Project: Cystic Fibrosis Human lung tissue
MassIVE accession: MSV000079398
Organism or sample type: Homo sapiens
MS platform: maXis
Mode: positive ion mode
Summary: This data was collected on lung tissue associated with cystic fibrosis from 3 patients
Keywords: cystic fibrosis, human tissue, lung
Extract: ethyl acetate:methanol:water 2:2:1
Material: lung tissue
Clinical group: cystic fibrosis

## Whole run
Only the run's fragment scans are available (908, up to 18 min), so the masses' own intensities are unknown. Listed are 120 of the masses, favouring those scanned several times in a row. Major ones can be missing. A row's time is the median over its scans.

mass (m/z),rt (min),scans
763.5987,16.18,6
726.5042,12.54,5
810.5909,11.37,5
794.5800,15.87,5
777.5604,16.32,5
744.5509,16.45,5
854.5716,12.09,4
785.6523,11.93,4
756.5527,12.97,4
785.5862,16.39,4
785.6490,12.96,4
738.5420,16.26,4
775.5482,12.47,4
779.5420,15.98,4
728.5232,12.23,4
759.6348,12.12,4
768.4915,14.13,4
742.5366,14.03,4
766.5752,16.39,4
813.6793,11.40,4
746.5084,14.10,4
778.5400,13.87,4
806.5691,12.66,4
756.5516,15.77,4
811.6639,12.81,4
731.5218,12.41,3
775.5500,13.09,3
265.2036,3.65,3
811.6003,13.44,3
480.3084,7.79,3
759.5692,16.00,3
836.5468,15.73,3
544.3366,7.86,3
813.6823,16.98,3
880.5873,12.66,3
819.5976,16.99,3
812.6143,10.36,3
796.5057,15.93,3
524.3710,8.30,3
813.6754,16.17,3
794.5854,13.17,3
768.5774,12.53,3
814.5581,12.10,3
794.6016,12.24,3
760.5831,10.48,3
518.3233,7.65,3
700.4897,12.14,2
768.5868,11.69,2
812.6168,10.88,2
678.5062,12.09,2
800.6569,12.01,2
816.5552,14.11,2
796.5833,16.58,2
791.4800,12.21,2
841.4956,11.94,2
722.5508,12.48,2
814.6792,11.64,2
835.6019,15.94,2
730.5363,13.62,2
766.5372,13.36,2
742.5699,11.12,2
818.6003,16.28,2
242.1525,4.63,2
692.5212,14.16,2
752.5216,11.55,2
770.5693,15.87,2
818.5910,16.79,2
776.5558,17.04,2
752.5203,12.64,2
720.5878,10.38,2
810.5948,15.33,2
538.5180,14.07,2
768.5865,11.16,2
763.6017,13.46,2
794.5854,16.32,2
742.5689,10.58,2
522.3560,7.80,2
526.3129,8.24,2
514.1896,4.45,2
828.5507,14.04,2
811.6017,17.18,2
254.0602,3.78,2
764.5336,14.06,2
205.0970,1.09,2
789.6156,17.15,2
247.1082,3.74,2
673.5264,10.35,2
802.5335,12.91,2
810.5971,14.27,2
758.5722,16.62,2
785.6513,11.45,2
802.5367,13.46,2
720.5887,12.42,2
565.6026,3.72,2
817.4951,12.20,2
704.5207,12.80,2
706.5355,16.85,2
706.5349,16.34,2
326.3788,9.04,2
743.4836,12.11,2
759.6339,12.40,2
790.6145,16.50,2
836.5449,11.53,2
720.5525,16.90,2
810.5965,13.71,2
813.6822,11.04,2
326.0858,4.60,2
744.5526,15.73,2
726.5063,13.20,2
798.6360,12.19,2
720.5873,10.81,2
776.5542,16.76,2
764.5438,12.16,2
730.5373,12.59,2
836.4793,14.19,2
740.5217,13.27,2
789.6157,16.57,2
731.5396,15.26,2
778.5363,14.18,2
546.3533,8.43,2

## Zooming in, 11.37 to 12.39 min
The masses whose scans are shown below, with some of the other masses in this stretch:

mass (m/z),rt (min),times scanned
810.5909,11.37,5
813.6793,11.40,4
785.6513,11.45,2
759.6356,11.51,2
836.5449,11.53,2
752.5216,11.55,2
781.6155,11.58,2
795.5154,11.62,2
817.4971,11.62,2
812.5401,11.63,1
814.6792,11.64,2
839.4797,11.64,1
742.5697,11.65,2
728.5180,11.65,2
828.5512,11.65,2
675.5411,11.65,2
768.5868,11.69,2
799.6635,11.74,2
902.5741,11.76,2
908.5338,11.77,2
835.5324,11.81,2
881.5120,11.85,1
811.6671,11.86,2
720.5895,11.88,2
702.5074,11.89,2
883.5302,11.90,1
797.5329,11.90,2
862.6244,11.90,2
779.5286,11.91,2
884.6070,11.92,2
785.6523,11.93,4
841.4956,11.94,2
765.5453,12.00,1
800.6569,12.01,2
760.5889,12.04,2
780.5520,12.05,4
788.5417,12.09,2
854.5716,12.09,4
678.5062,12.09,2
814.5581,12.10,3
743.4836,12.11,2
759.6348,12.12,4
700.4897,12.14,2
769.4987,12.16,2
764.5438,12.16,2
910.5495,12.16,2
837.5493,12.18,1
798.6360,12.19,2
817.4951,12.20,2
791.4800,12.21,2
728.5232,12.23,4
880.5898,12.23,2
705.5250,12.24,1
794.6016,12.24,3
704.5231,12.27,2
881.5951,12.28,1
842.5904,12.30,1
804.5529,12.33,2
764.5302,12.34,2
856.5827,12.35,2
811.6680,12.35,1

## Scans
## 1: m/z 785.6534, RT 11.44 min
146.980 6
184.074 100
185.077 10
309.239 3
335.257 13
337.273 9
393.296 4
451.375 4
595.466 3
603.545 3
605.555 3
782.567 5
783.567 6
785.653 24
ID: Lipid SM 40:2;O2 (C45H89N2O6P, [M+H]+); chains and positions are not fixed.
Annotated peaks: 335.257: C21H35O3+ | 337.273: C21H37O3+ | 785.653: C45H90N2O6P+ precursor

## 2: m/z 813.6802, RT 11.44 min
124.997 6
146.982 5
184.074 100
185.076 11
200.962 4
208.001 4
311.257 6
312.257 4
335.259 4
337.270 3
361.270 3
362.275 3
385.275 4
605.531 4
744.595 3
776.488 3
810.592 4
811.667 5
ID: Lipid SM 42:2;O2 (C47H93N2O6P, [M+H]+); chains and positions are not fixed.
Annotated peaks: 311.257: C19H35O3+

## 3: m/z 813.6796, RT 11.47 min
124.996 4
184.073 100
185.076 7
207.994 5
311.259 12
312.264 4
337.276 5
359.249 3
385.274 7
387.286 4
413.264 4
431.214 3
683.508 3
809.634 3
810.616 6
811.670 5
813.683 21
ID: Lipid: SM 42:2;O2 (C47H93N2O6P, [M+H]+).

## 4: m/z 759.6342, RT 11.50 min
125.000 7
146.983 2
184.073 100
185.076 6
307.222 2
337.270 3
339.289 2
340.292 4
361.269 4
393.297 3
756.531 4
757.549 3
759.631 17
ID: Likely formula C43H87N2O6P ([M+H]+, ion C43H88N2O6P+). Likely class: Sphingolipids.

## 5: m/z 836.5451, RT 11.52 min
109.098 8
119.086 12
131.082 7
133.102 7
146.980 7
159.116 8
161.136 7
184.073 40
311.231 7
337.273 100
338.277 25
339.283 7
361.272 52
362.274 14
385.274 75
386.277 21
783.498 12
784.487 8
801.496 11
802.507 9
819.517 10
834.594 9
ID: The ion is C46H79NO10P+. Likely class: Glycerophospholipids.
Annotated peaks: 119.086: C9H11+ | 133.102: C10H13+ | 159.116: C12H15+ | 337.273: C21H37O3+ | 361.272: C23H37O3+ | 385.274: C25H37O3+ | 783.498: C46H72O8P+ (loss of 2 H2O + NH3) | 784.487: C45H71NO8P+ | 802.507: C45H73NO9P+ | 819.517: C46H76O10P+ (loss of NH3)

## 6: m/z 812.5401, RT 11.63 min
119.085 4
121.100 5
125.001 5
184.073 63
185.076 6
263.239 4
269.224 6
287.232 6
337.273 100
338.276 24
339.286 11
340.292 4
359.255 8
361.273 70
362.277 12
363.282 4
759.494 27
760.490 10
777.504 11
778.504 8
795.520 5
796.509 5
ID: Likely formula C44H78NO10P ([M+H]+, ion C44H79NO10P+). Likely class: Glycerophospholipids.
Annotated peaks: 119.085: C9H11+ | 269.224: C20H29+ | 337.273: C21H37O3+ | 359.255: C23H35O3+ | 361.273: C23H37O3+ | 759.494: C44H72O8P+ (loss of 2 H2O + NH3) | 760.490: C43H71NO8P+ | 777.504: C44H74O9P+ (loss of H2O + NH3) | 778.504: C43H73NO9P+ | 795.520: C44H76O10P+ (loss of NH3) | 796.509: C43H75NO10P+ (loss of CH4)

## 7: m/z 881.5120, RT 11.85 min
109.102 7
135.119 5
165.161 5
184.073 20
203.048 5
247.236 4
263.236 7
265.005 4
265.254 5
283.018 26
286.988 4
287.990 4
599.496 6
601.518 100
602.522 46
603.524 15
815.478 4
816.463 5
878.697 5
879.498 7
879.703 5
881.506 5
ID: Best ion formula, uncertain: C45H79NaO13P+.
Annotated peaks: 109.102: C8H13+ | 263.236: C18H31O+ | 265.254: C18H33O+ | 283.018: C6H13NaO9P+ | 881.506: C45H79NaO13P+ precursor

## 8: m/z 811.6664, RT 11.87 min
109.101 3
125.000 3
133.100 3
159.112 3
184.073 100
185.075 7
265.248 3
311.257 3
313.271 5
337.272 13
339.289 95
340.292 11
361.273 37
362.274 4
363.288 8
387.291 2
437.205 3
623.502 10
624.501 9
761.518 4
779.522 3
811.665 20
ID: sphingomyelin; SM 42:3;O2; C47H91N2O6P; [M+H]+.
Annotated peaks: 313.271: C19H37O3+ | 339.289: C21H39O3+ | 361.273: C23H37O3+ | 811.665: C47H92N2O6P+ precursor

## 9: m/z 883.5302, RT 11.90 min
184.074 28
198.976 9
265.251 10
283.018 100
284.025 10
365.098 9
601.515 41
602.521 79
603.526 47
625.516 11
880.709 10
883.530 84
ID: Likely formula C45H81O13P ([M+Na]+, ion C45H81NaO13P+). Likely class: Glycerophospholipids.
Annotated peaks: 198.976: C5H5NaO5P+ | 283.018: C6H13NaO9P+ | 883.530: C45H81NaO13P+ precursor

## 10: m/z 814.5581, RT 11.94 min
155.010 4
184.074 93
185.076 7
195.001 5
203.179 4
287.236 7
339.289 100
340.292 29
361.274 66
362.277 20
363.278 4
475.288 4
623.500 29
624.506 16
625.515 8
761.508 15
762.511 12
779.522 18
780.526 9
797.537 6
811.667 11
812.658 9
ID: The ion is C44H81NO10P+. Likely class: Glycerophospholipids.
Annotated peaks: 155.010: C3H8O5P+ | 287.236: C20H31O+ | 339.289: C21H39O3+ | 361.274: C23H37O3+ | 761.508: C44H74O8P+ (loss of 2 H2O + NH3) | 762.511: C43H73NO8P+ | 779.522: C44H76O9P+ (loss of H2O + NH3) | 797.537: C44H78O10P+ (loss of NH3)

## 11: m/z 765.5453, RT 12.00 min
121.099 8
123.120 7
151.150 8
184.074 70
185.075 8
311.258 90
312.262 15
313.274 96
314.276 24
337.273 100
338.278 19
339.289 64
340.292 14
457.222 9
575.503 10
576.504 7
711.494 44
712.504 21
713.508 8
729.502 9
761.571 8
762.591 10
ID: Unassigned.

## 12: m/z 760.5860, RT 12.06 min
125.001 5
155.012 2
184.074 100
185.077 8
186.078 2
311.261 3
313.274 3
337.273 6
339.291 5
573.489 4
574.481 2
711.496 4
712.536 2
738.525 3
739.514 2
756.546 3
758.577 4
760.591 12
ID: PC 34:1, C42H82NO8P, [M+H]+; phosphatidylcholine by its class-specific fragments.
Annotated peaks: 337.273: C21H37O3+ | 339.291: C21H39O3+ | 760.591: C42H83NO8P+ precursor

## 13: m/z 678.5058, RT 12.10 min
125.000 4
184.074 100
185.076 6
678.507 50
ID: Likely formula C36H72NO8P ([M+H]+, ion C36H73NO8P+). Likely class: Glycerophospholipids.

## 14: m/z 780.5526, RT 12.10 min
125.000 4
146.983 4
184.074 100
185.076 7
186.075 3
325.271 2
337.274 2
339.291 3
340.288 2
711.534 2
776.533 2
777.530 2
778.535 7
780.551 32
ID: Likely formula C44H78NO8P ([M+H]+, ion C44H79NO8P+). Likely class: Glycerophospholipids.

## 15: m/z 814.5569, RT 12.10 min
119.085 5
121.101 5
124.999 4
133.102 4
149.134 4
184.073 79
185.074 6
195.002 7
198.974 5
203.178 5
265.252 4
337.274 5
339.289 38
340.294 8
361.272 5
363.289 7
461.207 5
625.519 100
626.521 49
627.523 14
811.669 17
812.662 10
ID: PG 38:5, C44H77O10P, [M+NH4]+; phosphatidylglycerol (or its isomer BMP) by its class-specific fragments.
Annotated peaks: 119.085: C9H11+ | 121.101: C9H13+ | 203.178: C15H23+ | 265.252: C18H33O+ | 337.274: C21H37O3+ | 339.289: C21H39O3+ | 361.272: C23H37O3+ | 363.289: C23H39O3+

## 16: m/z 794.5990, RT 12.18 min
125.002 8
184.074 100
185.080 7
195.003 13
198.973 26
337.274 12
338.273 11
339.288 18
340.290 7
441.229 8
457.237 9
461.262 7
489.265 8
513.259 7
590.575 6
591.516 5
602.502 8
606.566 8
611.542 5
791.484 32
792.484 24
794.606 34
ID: A weak lead: PC O-38:5, C46H84NO7P, [M+H]+. A better scan would help confirm this.
Annotated peaks: 337.274: C21H37O3+ | 339.288: C21H39O3+ | 457.237: C23H38O7P+ | 794.606: C46H85NO7P+ precursor

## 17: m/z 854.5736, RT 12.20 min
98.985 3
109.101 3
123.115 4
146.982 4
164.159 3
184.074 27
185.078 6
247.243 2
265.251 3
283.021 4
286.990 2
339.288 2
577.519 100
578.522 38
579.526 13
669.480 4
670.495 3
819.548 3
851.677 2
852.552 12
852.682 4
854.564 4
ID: Best ion formula, uncertain: C43H85NO13P+. Likely class: Glycerophospholipids.
Annotated peaks: 283.021: C8H12O9P+ | 577.519: C37H69O4+

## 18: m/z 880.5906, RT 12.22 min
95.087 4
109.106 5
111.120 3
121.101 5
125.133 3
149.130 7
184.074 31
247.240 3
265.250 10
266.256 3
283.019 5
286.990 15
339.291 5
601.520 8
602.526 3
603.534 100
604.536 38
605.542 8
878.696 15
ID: PI 36:2, C45H83O13P, [M+NH4]+; phosphatidylinositol by its class-specific fragments.
Annotated peaks: 121.101: C9H13+ | 283.019: C8H12O9P+ | 339.291: C21H39O3+ | 601.520: C39H69O4+ | 603.534: C39H71O4+

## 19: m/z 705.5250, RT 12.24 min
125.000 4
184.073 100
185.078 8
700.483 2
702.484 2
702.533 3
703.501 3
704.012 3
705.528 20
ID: Probably PC 30:1, C38H74NO8P, as [M+H]+. What was isolated is the M+1 isotope of that ion.

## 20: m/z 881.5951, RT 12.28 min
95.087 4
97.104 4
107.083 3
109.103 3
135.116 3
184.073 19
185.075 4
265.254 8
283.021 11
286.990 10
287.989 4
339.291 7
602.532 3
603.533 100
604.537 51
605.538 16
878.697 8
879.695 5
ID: Probably PI 36:2, C45H83O13P, as [M+NH4]+. What was isolated is the M+1 isotope of that ion.

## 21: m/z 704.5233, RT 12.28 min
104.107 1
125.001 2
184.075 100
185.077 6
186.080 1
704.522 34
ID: [M+H]+ of PC 30:1, C38H74NO8P (rule-based lipid annotation).

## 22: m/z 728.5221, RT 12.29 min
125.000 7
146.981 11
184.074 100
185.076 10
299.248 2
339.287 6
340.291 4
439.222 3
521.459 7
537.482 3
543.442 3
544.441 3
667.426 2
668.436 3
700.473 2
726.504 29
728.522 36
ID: Likely formula C40H74NO8P ([M+H]+, ion C40H75NO8P+). Likely class: Glycerophospholipids.
Annotated peaks: 339.287: C21H39O3+ | 521.459: C33H61O4+ | 728.522: C40H75NO8P+ precursor

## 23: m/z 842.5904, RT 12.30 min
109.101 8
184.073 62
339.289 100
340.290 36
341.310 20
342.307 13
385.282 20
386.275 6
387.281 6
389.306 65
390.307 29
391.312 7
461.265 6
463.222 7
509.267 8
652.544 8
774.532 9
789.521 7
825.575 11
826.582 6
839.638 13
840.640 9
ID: The ion is C46H85NO10P+. Likely class: Glycerophospholipids.
Annotated peaks: 109.101: C8H13+ | 339.289: C21H39O3+ | 341.310: C24H39N+• | 389.306: C25H41O3+ | 461.265: C23H42O7P+ | 463.222: C25H36O6P+ | 652.544: C39H75NO4P+ (loss of C7H10O6) | 774.532: C41H77NO10P+ (loss of C5H8)

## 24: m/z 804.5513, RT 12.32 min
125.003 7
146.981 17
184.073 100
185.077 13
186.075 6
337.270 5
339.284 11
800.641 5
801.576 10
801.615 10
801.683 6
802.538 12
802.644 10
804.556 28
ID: Lipid PC 38:7 (C46H78NO8P, [M+H]+); chains and positions are not fixed. A better scan would help confirm this.

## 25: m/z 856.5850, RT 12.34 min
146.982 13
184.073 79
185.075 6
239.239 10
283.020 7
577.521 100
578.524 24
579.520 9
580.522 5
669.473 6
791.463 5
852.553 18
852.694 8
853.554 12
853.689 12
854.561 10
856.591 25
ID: Likely formula C50H82NO8P ([M+H]+, ion C50H83NO8P+). Likely class: Glycerophospholipids.

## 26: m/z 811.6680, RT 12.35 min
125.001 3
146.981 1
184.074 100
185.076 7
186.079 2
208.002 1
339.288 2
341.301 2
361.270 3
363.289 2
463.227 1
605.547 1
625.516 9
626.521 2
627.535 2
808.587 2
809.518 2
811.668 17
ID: sphingomyelin; SM 42:3;O2; C47H91N2O6P; [M+H]+. Only the total of carbons and double bonds is known.

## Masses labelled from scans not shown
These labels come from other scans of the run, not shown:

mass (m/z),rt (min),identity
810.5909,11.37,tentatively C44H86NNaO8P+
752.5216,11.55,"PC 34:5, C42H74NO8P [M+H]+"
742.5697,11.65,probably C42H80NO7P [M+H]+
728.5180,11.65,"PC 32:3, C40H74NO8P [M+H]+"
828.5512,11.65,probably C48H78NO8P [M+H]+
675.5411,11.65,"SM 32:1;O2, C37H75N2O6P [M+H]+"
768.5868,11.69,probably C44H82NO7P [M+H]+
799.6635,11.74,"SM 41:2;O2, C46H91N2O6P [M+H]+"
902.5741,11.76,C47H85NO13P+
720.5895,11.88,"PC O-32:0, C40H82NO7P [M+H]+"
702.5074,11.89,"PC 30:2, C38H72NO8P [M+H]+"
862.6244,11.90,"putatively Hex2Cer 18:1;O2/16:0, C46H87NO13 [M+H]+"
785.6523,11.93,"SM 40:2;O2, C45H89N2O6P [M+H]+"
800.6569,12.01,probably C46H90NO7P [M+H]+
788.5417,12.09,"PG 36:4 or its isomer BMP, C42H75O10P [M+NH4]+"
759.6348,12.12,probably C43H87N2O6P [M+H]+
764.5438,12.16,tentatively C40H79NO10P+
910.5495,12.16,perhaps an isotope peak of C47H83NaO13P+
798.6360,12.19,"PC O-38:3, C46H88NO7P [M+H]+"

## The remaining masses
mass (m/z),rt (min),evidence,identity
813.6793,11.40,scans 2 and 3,"SM 42:2;O2, C47H93N2O6P [M+H]+"
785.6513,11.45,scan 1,"SM 40:2;O2, C45H89N2O6P [M+H]+"
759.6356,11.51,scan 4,probably C43H87N2O6P [M+H]+
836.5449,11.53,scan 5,C46H79NO10P+
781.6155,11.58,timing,probably [M+Na]+ of the molecule that gives 759.6356 (C43H87N2O6P)
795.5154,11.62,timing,probably [M+H-NH3]+ of the molecule that gives 812.5401 (C44H78NO10P)
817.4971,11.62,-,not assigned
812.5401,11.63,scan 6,probably C44H78NO10P [M+H]+
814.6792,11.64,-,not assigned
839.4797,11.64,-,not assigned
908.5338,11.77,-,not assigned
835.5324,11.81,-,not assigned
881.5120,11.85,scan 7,tentatively C45H79NaO13P+
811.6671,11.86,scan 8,"SM 42:3;O2, C47H91N2O6P [M+H]+"
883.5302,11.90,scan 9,probably C45H81O13P [M+Na]+
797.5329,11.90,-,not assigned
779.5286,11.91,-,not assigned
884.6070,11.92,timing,probably [M+Na]+ of the molecule that gives 862.6244 (putatively Hex2Cer 18:1;O2/16:0)
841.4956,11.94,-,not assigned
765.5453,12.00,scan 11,not assigned
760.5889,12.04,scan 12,"PC 34:1, C42H82NO8P [M+H]+"
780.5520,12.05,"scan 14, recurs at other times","probably C44H78NO8P [M+H]+ (perhaps background, or a peak's tail)"
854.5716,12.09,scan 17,tentatively C43H85NO13P+
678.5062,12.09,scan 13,probably C36H72NO8P [M+H]+
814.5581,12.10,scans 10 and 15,"PG 38:5 or its isomer BMP, C44H77O10P [M+NH4]+"
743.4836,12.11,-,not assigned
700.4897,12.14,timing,probably [M+Na]+ of the molecule that gives 678.5062 (C36H72NO8P)
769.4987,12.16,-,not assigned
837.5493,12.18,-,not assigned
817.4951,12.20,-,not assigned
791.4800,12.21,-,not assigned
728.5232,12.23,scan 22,probably C40H74NO8P [M+H]+
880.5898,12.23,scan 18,"PI 36:2, C45H83O13P [M+NH4]+"
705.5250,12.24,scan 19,perhaps an isotope peak of C38H75NO8P+
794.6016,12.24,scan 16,"tentatively PC O-38:5, C46H84NO7P [M+H]+"
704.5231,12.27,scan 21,"PC 30:1, C38H74NO8P [M+H]+"
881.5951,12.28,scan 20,perhaps an isotope peak of C45H87NO13P+
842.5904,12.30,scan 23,C46H85NO10P+
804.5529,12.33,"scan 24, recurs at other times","likely PC 38:7, C46H78NO8P [M+H]+ (perhaps background, or a peak's tail)"
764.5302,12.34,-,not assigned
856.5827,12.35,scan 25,probably C50H82NO8P [M+H]+
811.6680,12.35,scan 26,"SM 42:3;O2, C47H91N2O6P [M+H]+"

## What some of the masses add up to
- At 11.51 min, 2 masses probably come from one molecule, C43H87N2O6P: 759.6356 [M+H]+ and 781.6155 [M+Na]+.
- At 11.63 min, 2 masses probably come from one molecule, C44H78NO10P: 812.5401 [M+H]+ and 795.5154 [M+H-NH3]+.
- At 11.90 min, 2 masses probably come from one molecule, putatively Hex2Cer 18:1;O2/16:0 (C46H87NO13): 862.6244 [M+H]+ and 884.6070 [M+Na]+.
- At 12.09 min, 2 masses probably come from one molecule, C36H72NO8P: 678.5062 [M+H]+ and 700.4897 [M+Na]+.